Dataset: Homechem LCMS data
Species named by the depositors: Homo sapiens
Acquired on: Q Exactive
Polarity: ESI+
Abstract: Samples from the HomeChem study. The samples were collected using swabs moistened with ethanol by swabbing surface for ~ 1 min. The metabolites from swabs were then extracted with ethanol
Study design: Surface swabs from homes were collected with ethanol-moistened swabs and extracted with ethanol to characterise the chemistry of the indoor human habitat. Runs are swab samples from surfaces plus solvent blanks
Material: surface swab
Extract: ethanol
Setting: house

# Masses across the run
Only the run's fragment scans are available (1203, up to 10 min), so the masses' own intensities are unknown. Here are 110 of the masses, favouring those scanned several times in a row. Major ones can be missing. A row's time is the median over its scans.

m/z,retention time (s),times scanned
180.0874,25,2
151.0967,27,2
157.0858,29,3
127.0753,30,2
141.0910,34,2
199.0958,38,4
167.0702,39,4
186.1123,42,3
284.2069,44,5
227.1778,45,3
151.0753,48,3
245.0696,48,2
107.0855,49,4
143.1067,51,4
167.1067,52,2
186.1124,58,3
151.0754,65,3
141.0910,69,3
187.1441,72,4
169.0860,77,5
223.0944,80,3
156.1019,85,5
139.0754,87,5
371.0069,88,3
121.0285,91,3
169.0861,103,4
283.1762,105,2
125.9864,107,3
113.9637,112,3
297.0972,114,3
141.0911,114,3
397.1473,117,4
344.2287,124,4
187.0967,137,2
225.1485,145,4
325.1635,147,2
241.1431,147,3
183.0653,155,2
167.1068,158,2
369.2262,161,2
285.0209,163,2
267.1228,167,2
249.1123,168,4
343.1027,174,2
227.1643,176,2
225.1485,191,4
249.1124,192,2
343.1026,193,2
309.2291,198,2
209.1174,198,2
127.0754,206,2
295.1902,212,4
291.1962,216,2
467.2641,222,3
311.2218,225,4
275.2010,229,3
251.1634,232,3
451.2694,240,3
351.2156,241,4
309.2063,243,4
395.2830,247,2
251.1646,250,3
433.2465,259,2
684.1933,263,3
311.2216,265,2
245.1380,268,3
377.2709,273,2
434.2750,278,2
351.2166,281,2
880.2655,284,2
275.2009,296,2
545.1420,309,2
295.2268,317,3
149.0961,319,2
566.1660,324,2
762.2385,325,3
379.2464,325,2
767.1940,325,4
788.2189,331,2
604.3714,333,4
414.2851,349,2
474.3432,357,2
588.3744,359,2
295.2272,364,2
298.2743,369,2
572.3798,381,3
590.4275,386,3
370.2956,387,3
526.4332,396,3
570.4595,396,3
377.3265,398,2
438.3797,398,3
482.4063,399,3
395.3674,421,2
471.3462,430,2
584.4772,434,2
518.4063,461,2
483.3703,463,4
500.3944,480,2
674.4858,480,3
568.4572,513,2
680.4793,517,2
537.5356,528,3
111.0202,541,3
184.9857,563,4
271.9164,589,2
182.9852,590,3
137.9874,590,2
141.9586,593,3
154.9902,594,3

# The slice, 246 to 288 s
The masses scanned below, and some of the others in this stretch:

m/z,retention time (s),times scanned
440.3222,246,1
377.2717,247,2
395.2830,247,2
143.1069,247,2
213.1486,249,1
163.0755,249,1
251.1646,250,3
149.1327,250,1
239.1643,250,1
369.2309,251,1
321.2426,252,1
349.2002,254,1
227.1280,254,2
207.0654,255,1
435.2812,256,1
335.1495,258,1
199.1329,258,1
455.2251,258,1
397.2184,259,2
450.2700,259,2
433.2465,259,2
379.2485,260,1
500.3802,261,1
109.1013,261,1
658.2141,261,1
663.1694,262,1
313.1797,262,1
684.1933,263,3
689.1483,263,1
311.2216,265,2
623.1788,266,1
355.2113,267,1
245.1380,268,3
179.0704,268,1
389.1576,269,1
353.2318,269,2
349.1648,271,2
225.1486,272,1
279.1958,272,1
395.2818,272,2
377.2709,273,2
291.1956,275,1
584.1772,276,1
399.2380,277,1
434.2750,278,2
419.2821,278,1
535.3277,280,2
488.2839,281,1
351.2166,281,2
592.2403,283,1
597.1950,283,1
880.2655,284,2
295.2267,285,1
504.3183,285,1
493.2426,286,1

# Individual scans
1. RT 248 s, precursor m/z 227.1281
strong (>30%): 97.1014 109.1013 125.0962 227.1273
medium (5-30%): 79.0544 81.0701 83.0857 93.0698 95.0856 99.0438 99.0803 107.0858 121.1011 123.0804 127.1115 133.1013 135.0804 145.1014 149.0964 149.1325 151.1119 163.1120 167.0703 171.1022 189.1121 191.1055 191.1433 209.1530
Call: Ion formula C12H19O4+; adduct and structure open.
Annotated peaks: 79.0544 C6H7+ (loss of C6H12O4) | 81.0701 C6H9+ (loss of C6H10O4) | 83.0857 C6H11+ (loss of C6H8O4) | 93.0698 C7H9+ (loss of C5H10O4) | 95.0856 C7H11+ (loss of C5H8O4) | 97.1014 C7H13+ (loss of C5H6O4) | 99.0438 C5H7O2+ (loss of C7H12O2) | 99.0803 C6H11O+ (loss of C6H8O3) | 107.0858 C8H11+ (loss of C4H8O4) | 109.1013 C8H13+ (loss of C4H6O4) | 121.1011 C9H13+ (loss of C3H6O4) | 123.0804 C8H11O+ (loss of C4H8O3) | 125.0962 C8H13O+ (loss of C4H6O3) | 127.1115 C8H15O+ (loss of C4H4O3) | 133.1013 C10H13+ (loss of C2H6O4) | 135.0804 C9H11O+ (loss of C3H8O3) | 145.1014 C11H13+ | 149.0964 C10H13O+ (loss of C2H6O3) | 149.1325 C11H17+ (loss of CH2O4) | 151.1119 C10H15O+ (loss of C2H4O3) | 163.1120 C11H15O+ (loss of CH2O2 + H2O) | 167.0703 C9H11O3+ (loss of C3H8O) | 171.1022 C9H15O3+ (loss of C3H4O) | 189.1121 C9H17O4+ (loss of C3H2) | 227.1273 C12H19O4+ precursor

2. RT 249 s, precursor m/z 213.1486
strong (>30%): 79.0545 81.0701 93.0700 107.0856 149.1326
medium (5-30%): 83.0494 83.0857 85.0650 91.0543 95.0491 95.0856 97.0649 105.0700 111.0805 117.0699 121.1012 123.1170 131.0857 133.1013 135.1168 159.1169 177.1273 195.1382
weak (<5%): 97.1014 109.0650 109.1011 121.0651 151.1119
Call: Ion formula C12H21O3+; adduct and structure open.
Annotated peaks: 79.0545 C6H7+ (loss of C6H14O3) | 81.0701 C6H9+ (loss of C6H12O3) | 83.0494 C5H7O+ (loss of C7H14O2) | 83.0857 C6H11+ (loss of C6H10O3) | 85.0650 C5H9O+ (loss of C7H12O2) | 91.0543 C7H7+ | 93.0700 C7H9+ (loss of C5H12O3) | 95.0491 C6H7O+ (loss of C6H14O2) | 95.0856 C7H11+ (loss of C5H10O3) | 97.0649 C6H9O+ (loss of C6H12O2) | 105.0700 C8H9+ | 107.0856 C8H11+ (loss of C4H10O3) | 109.1011 C8H13+ (loss of C4H8O3) | 111.0805 C7H11O+ (loss of C5H10O2) | 117.0699 C9H9+ | 121.1012 C9H13+ (loss of C3H8O3) | 123.1170 C9H15+ (loss of C3H6O3) | 131.0857 C10H11+ | 133.1013 C10H13+ | 135.1168 C10H15+ (loss of C2H6O3) | 149.1326 C11H17+ (loss of CH2O2 + H2O) | 159.1169 C12H15+ (loss of 3 H2O) | 177.1273 C12H17O+ (loss of 2 H2O) | 195.1382 C12H19O2+ (loss of H2O)

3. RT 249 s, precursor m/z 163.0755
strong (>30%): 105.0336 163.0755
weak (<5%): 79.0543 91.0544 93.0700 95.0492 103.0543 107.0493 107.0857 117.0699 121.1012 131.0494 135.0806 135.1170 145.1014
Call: Ion formula C10H11O2+; adduct and structure open.
Possible structures for C10H10O2 [M+H]+ (probability): Allyl benzoate, C=CCOC(=O)c1ccccc1: 0.38 | Benzoylacetone, CC(=O)CC(=O)c1ccccc1: 0.10 | cyclopropyl benzoate, O=C(OC1CC1)c1ccccc1: 0.06 | other: 0.46
Annotated peaks: 95.0492 C6H7O+ (loss of C4H4O) | 105.0336 C7H5O+ (loss of C3H6O) | 163.0755 C10H11O2+ precursor

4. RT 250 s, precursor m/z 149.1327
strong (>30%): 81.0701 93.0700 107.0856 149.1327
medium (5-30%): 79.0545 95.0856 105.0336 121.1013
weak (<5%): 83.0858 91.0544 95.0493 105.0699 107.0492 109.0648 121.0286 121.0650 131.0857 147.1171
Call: Ion formula C11H17+; adduct and structure open.
Annotated peaks: 79.0545 C6H7+ (loss of C5H10) | 81.0701 C6H9+ (loss of C5H8) | 83.0858 C6H11+ (loss of C5H6) | 91.0544 C7H7+ (loss of C4H10) | 93.0700 C7H9+ (loss of C4H8) | 95.0856 C7H11+ (loss of C4H6) | 105.0699 C8H9+ (loss of C3H8) | 107.0856 C8H11+ (loss of C3H6) | 121.1013 C9H13+ (loss of C2H4) | 149.1327 C11H17+ precursor

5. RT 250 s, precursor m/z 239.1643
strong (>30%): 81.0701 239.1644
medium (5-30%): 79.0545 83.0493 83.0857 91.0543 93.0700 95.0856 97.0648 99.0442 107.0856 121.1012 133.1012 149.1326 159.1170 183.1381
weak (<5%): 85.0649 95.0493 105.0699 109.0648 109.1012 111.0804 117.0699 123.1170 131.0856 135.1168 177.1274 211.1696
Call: Ion formula C14H23O3+; adduct and structure open.
Annotated peaks: 79.0545 C6H7+ (loss of C8H16O3) | 81.0701 C6H9+ (loss of C8H14O3) | 83.0493 C5H7O+ (loss of C9H16O2) | 83.0857 C6H11+ (loss of C8H12O3) | 85.0649 C5H9O+ (loss of C9H14O2) | 91.0543 C7H7+ (loss of C7H16O3) | 93.0700 C7H9+ (loss of C7H14O3) | 95.0493 C6H7O+ (loss of C8H16O2) | 95.0856 C7H11+ (loss of C7H12O3) | 97.0648 C6H9O+ (loss of C8H14O2) | 99.0442 C5H7O2+ (loss of C9H16O) | 105.0699 C8H9+ (loss of C6H14O3) | 107.0856 C8H11+ (loss of C6H12O3) | 109.0648 C7H9O+ (loss of C7H14O2) | 109.1012 C8H13+ (loss of C6H10O3) | 111.0804 C7H11O+ (loss of C7H12O2) | 117.0699 C9H9+ | 121.1012 C9H13+ (loss of C5H10O3) | 123.1170 C9H15+ (loss of C5H8O3) | 131.0856 C10H11+ | 133.1012 C10H13+ (loss of C4H10O3) | 135.1168 C10H15+ (loss of C4H8O3) | 149.1326 C11H17+ (loss of C3H6O3) | 159.1170 C12H15+ | 177.1274 C12H17O+ (loss of C2H6O2) | 183.1381 C11H19O2+ (loss of C3H4O) | 211.1696 C13H23O2+ (loss of CO) | 239.1644 C14H23O3+ precursor

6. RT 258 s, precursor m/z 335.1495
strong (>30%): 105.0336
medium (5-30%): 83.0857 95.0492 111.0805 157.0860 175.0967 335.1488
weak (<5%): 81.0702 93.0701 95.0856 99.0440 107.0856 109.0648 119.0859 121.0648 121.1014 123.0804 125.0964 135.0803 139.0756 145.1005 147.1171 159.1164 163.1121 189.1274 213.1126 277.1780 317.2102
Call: Ion formula probably C18H23O6+.
Annotated peaks: 83.0857 C6H11+ | 95.0492 C6H7O+ | 99.0440 C5H7O2+ | 105.0336 C7H5O+ | 111.0805 C7H11O+ | 157.0860 C8H13O3+ (loss of C10H10O3) | 175.0967 C8H15O4+ (loss of C10H8O2) | 335.1488 C18H23O6+ precursor

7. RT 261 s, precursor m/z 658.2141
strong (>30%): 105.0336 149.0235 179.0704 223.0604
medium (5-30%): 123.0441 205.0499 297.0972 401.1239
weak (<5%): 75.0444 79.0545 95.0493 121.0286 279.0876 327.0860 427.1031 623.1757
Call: Formula candidates: C32H36NO14+ 0.72. If right, neutral C32H32O14, [M+NH4]+. If C32H36NO14+: peaks explained: 401.1239 C21H21O8+, 297.0972 C14H17O7+, 223.0604 C11H11O5+, 205.0499 C11H9O4+, 179.0704 C10H11O3+, 149.0235 C8H5O3+, 123.0441 C7H7O2+, 105.0336 C7H5O+.

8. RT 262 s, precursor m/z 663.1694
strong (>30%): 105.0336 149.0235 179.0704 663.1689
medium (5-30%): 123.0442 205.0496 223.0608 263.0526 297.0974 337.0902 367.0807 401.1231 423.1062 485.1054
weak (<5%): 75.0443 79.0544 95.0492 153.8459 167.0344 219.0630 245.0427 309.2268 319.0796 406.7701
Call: Ion formula probably C32H32NaO14+.
Annotated peaks: 79.0544 C6H7+ | 105.0336 C7H5O+ | 123.0442 C7H7O2+ | 149.0235 C8H5O3+ | 179.0704 C10H11O3+ | 205.0496 C11H9O4+ | 223.0608 C11H11O5+ | 263.0526 C11H12NaO6+ | 297.0974 C14H17O7+ | 319.0796 C14H16NaO7+ | 337.0902 C14H18NaO8+ | 367.0807 C20H15O7+ | 401.1231 C21H21O8+ | 485.1054 C22H22NaO11+ (loss of C10H10O3) | 663.1689 C32H32NaO14+ precursor

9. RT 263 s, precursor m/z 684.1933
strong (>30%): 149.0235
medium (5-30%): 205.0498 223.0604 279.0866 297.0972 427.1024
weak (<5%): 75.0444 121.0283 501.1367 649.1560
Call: Likely formula C33H30O15 ([M+NH4]+, ion C33H34NO15+).
Possible structures for C33H30O15 [M+NH4]+ (probability): O=C(O)c1ccccc1C(=O)OCC(O)COC(=O)c1ccccc1C(=O)OCC(O)COC(=O)c1ccccc1C(=O)OCC1CO1 (in silico): 0.15 | other: 0.85
Annotated peaks: 75.0444 C3H7O2+ | 149.0235 C8H5O3+ | 205.0498 C11H9O4+ | 223.0604 C11H11O5+ | 279.0866 C14H15O6+ | 297.0972 C14H17O7+ | 427.1024 C22H19O9+ | 649.1560 C33H29O14+ (loss of H2O + NH3)

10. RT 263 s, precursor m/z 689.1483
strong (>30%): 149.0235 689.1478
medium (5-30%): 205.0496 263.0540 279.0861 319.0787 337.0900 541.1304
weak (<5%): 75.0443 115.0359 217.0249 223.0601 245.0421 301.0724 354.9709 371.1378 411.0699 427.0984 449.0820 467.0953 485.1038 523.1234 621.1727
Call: Elutes with scan 9, and together they fit one molecule, C33H30O15, as [M+NH4]+ there and [M+Na]+ here. The ion is then C33H30NaO15+.
Annotated peaks: 149.0235 C8H5O3+ | 205.0496 C11H9O4+ | 223.0601 C11H11O5+ | 245.0421 C11H10NaO5+ | 279.0861 C14H15O6+ | 319.0787 C14H16NaO7+ | 337.0900 C14H18NaO8+ | 467.0953 C22H20NaO10+ | 541.1304 C25H26NaO12+ (loss of C8H4O3) | 689.1478 C33H30NaO15+ precursor

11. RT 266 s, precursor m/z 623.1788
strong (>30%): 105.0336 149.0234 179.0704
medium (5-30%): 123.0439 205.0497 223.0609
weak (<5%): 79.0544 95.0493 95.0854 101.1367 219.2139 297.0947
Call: Formula candidates: C23H36NaO18+ 0.62. If right, neutral C23H36O18, [M+Na]+. If C23H36NaO18+: peaks explained: 297.0947 C12H18NaO7+, 223.0609 C11H11O5+, 205.0497 C11H9O4+, 179.0704 C10H11O3+, 149.0234 C8H5O3+, 123.0439 C7H7O2+, 105.0336 C7H5O+, 95.0493 C6H7O+, 79.0544 C6H7+.

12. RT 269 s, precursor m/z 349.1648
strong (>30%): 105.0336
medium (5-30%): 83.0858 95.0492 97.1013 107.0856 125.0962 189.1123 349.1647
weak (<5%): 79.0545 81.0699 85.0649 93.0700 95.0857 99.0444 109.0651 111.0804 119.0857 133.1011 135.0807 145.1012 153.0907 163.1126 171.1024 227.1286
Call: Ion formula C19H25O6+; adduct and structure open.
Annotated peaks: 83.0858 C6H11+ | 95.0492 C6H7O+ | 97.1013 C7H13+ | 105.0336 C7H5O+ | 107.0856 C8H11+ | 125.0962 C8H13O+ | 189.1123 C9H17O4+ (loss of C10H8O2) | 349.1647 C19H25O6+ precursor

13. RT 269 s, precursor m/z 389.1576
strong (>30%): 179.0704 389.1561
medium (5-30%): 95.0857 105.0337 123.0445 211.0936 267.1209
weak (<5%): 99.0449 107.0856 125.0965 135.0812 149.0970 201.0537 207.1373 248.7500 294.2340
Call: Ion formula probably C19H26NaO7+.
Annotated peaks: 95.0857 C7H11+ | 99.0449 C5H7O2+ | 105.0337 C7H5O+ | 107.0856 C8H11+ | 123.0445 C7H7O2+ | 125.0965 C8H13O+ | 135.0812 C9H11O+ | 149.0970 C10H13O+ | 179.0704 C10H11O3+ | 207.1373 C13H19O2+ (loss of C6H7NaO5) | 211.0936 C9H16NaO4+ (loss of C10H10O3) | 267.1209 C12H20NaO5+ (loss of C7H6O2) | 389.1561 C19H26NaO7+ precursor

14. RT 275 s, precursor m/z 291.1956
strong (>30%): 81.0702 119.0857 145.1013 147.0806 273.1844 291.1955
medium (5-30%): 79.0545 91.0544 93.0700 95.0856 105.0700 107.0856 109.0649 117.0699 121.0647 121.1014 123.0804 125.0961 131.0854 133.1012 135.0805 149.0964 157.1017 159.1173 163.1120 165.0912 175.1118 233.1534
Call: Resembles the [M+H]+ spectrum of Normethandrone (CC1(O)CCC2C3CCC4=CC(=O)CCC4C3CCC21C, m/z 289.2162); the precursor differs by +O -CH2. 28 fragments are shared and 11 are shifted. Likely C18H26O3, observed as [M+H]+. The link is tentative.
Annotated peaks: 79.0545 C6H7+ | 81.0702 C6H9+ | 91.0544 C7H7+ | 93.0700 C7H9+ (loss of C11H18O3) | 95.0856 C7H11+ (loss of C11H16O3) | 105.0700 C8H9+ (loss of C10H18O3) | 107.0856 C8H11+ (loss of C10H16O3) | 109.0649 C7H9O+ (loss of C11H18O2) | 117.0699 C9H9+ (loss of C9H18O3) | 119.0857 C9H11+ (loss of C9H16O3) | 121.0647 C8H9O+ (loss of C10H18O2) | 121.1014 C9H13+ (loss of C9H14O3) | 123.0804 C8H11O+ (loss of C10H16O2) | 125.0961 C8H13O+ (loss of C10H14O2) | 131.0854 C10H11+ (loss of C8H16O3) | 133.1012 C10H13+ (loss of C8H14O3) | 135.0805 C9H11O+ (loss of C9H16O2) | 145.1013 C11H13+ (loss of C7H14O3) | 147.0806 C10H11O+ (loss of C8H16O2) | 149.0964 C10H13O+ (loss of C8H14O2) | 157.1017 C12H13+ (loss of C6H14O3) | 159.1173 C12H15+ (loss of C6H12O3) | 163.1120 C11H15O+ (loss of C7H12O2) | 165.0912 C10H13O2+ (loss of C8H14O) | 175.1118 C12H15O+ (loss of C6H12O2) | 233.1534 C15H21O2+ (loss of C3H6O) | 273.1844 C18H25O2+ (loss of H2O) | 291.1955 C18H27O3+ precursor

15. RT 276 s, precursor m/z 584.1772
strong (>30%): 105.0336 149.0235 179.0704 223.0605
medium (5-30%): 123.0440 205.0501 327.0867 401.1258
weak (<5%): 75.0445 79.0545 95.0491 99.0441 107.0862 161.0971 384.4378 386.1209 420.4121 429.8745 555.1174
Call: Formula candidates: C29H30NO12+ 0.70. If C29H30NO12+: assigned ions: 327.0867 C18H15O6+, 223.0605 C11H11O5+, 205.0501 C11H9O4+, 179.0704 C10H11O3+, 149.0235 C8H5O3+, 123.0440 C7H7O2+, 105.0336 C7H5O+.

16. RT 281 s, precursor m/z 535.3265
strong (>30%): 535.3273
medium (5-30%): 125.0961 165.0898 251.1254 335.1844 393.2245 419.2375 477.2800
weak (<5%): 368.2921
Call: Ion formula probably C30H47O8+. A better scan would help confirm this.

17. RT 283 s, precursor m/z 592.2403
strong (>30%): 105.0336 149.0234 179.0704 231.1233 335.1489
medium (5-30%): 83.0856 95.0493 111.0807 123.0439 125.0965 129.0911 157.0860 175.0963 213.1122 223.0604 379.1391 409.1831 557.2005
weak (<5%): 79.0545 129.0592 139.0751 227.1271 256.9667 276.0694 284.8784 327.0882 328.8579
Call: Formula candidates: C29H38NO12+ 0.47. Fragments with one fitting formula: 157.0860 C8H13O3+, 129.0911 C7H13O2+, 125.0965 C8H13O+, 123.0439 C7H7O2+, 111.0807 C7H11O+, 95.0493 C6H7O+, 83.0856 C6H11+.

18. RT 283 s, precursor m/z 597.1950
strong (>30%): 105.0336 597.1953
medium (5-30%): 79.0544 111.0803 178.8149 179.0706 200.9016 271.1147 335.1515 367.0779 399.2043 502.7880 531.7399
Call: Ion formula probably C29H34NaO12+.
Annotated peaks: 79.0544 C6H7+ | 105.0336 C7H5O+ | 111.0803 C7H11O+ | 179.0706 C10H11O3+ | 271.1147 C11H20NaO6+ | 367.0779 C18H16NaO7+ | 597.1953 C29H34NaO12+ precursor

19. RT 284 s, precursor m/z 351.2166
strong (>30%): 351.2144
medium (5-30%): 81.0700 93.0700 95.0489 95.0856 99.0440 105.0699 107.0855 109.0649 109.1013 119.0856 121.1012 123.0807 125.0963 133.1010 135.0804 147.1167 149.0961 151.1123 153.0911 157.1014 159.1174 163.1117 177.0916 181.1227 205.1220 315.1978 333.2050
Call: Ion formula probably C18H32NaO5+.
Annotated peaks: 81.0700 C6H9+ | 93.0700 C7H9+ | 95.0489 C6H7O+ | 95.0856 C7H11+ | 99.0440 C5H7O2+ | 105.0699 C8H9+ | 107.0855 C8H11+ | 109.0649 C7H9O+ | 109.1013 C8H13+ | 119.0856 C9H11+ | 121.1012 C9H13+ | 123.0807 C8H11O+ | 125.0963 C8H13O+ | 133.1010 C10H13+ | 135.0804 C9H11O+ | 147.1167 C11H15+ | 149.0961 C10H13O+ | 151.1123 C10H15O+ | 153.0911 C9H13O2+ (loss of C9H19NaO3) | 157.1014 C12H13+ | 159.1174 C12H15+ | 163.1117 C11H15O+ | 177.0916 C11H13O2+ | 181.1227 C11H17O2+ (loss of C7H15NaO3) | 333.2050 C18H30NaO4+ (loss of H2O) | 351.2144 C18H32NaO5+ precursor

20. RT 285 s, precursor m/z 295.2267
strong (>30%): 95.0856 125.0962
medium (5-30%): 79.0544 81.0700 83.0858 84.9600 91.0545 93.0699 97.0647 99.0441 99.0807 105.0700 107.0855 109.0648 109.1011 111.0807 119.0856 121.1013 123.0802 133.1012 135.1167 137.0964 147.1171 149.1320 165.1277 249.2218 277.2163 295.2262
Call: Ion formula C18H31O3+; adduct and structure open.
Annotated peaks: 79.0544 C6H7+ | 81.0700 C6H9+ | 83.0858 C6H11+ | 91.0545 C7H7+ | 93.0699 C7H9+ | 95.0856 C7H11+ | 97.0647 C6H9O+ (loss of C12H22O2) | 99.0441 C5H7O2+ (loss of C13H24O) | 99.0807 C6H11O+ (loss of C12H20O2) | 105.0700 C8H9+ (loss of C10H22O3) | 107.0855 C8H11+ (loss of C10H20O3) | 109.0648 C7H9O+ (loss of C11H22O2) | 109.1011 C8H13+ (loss of C10H18O3) | 111.0807 C7H11O+ (loss of C11H20O2) | 119.0856 C9H11+ (loss of C9H20O3) | 121.1013 C9H13+ (loss of C9H18O3) | 123.0802 C8H11O+ (loss of C10H20O2) | 125.0962 C8H13O+ (loss of C10H18O2) | 133.1012 C10H13+ (loss of C8H18O3) | 135.1167 C10H15+ (loss of C8H16O3) | 137.0964 C9H13O+ (loss of C9H18O2) | 147.1171 C11H15+ (loss of C7H16O3) | 149.1320 C11H17+ (loss of C7H14O3) | 165.1277 C11H17O+ (loss of C7H14O2) | 249.2218 C17H29O+ (loss of CH2O2) | 277.2163 C18H29O2+ (loss of H2O) | 295.2262 C18H31O3+ precursor

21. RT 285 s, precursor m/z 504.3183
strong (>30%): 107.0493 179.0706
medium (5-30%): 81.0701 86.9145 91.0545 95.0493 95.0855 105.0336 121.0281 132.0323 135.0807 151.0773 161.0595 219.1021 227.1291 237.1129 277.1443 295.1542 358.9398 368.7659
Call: Fragments with one fitting formula: 135.0807 C9H11O+, 107.0493 C7H7O+, 95.0855 C7H11+, 95.0493 C6H7O+, 91.0545 C7H7+, 81.0701 C6H9+.

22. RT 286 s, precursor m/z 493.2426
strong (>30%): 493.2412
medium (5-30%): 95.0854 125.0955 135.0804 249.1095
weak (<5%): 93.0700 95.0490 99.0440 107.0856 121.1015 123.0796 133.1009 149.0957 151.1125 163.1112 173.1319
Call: Fragments with one fitting formula: 135.0804 C9H11O+, 133.1009 C10H13+, 121.1015 C9H13+, 107.0856 C8H11+, 99.0440 C5H7O2+, 95.0854 C7H11+, 95.0490 C6H7O+, 93.0700 C7H9+.

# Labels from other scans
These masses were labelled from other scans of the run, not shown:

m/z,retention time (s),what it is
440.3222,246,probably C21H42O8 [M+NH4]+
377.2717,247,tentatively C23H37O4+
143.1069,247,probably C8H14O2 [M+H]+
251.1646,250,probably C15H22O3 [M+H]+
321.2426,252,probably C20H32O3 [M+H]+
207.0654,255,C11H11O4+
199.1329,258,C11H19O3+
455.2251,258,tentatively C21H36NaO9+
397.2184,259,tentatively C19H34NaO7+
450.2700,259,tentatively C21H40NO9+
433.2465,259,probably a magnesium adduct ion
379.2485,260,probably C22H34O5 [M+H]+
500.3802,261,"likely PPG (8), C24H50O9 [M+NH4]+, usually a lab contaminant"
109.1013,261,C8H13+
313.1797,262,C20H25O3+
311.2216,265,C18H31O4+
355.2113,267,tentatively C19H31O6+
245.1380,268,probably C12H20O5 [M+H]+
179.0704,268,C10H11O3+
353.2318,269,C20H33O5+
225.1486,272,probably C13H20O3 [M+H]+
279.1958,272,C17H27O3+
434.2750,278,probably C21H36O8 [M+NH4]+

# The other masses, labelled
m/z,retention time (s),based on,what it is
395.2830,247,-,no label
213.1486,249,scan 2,C12H21O3+
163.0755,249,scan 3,C10H11O2+
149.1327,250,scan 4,C11H17+
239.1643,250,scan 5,C14H23O3+
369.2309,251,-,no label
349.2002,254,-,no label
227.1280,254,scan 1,C12H19O4+
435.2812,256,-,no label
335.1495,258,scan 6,tentatively C18H23O6+
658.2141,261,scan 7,no label
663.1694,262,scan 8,tentatively C32H32NaO14+
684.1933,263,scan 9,probably C33H30O15 [M+NH4]+
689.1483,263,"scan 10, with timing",probably [M+Na]+ of the molecule that gives 684.1933 (C33H30O15)
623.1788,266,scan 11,no label
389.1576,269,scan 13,tentatively C19H26NaO7+
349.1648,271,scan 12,C19H25O6+
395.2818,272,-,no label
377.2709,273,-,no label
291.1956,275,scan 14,probably C18H26O3 [M+H]+
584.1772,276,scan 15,no label
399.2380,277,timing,probably [M+H-H2O]+ of the molecule that gives 434.2750 (C21H36O8)
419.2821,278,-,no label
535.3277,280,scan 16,tentatively C30H47O8+
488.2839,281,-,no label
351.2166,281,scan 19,tentatively C18H32NaO5+
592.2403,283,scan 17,no label
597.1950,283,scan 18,tentatively C29H34NaO12+
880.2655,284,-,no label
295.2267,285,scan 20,C18H31O3+
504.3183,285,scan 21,no label
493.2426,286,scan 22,no label

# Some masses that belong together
- At 263 s, 2 masses probably come from one molecule, C33H30O15: 684.1933 [M+NH4]+ and 689.1483 [M+Na]+.
- At 278 s, 2 masses probably come from one molecule, C21H36O8: 434.2750 [M+NH4]+ and 399.2380 [M+H-H2O]+.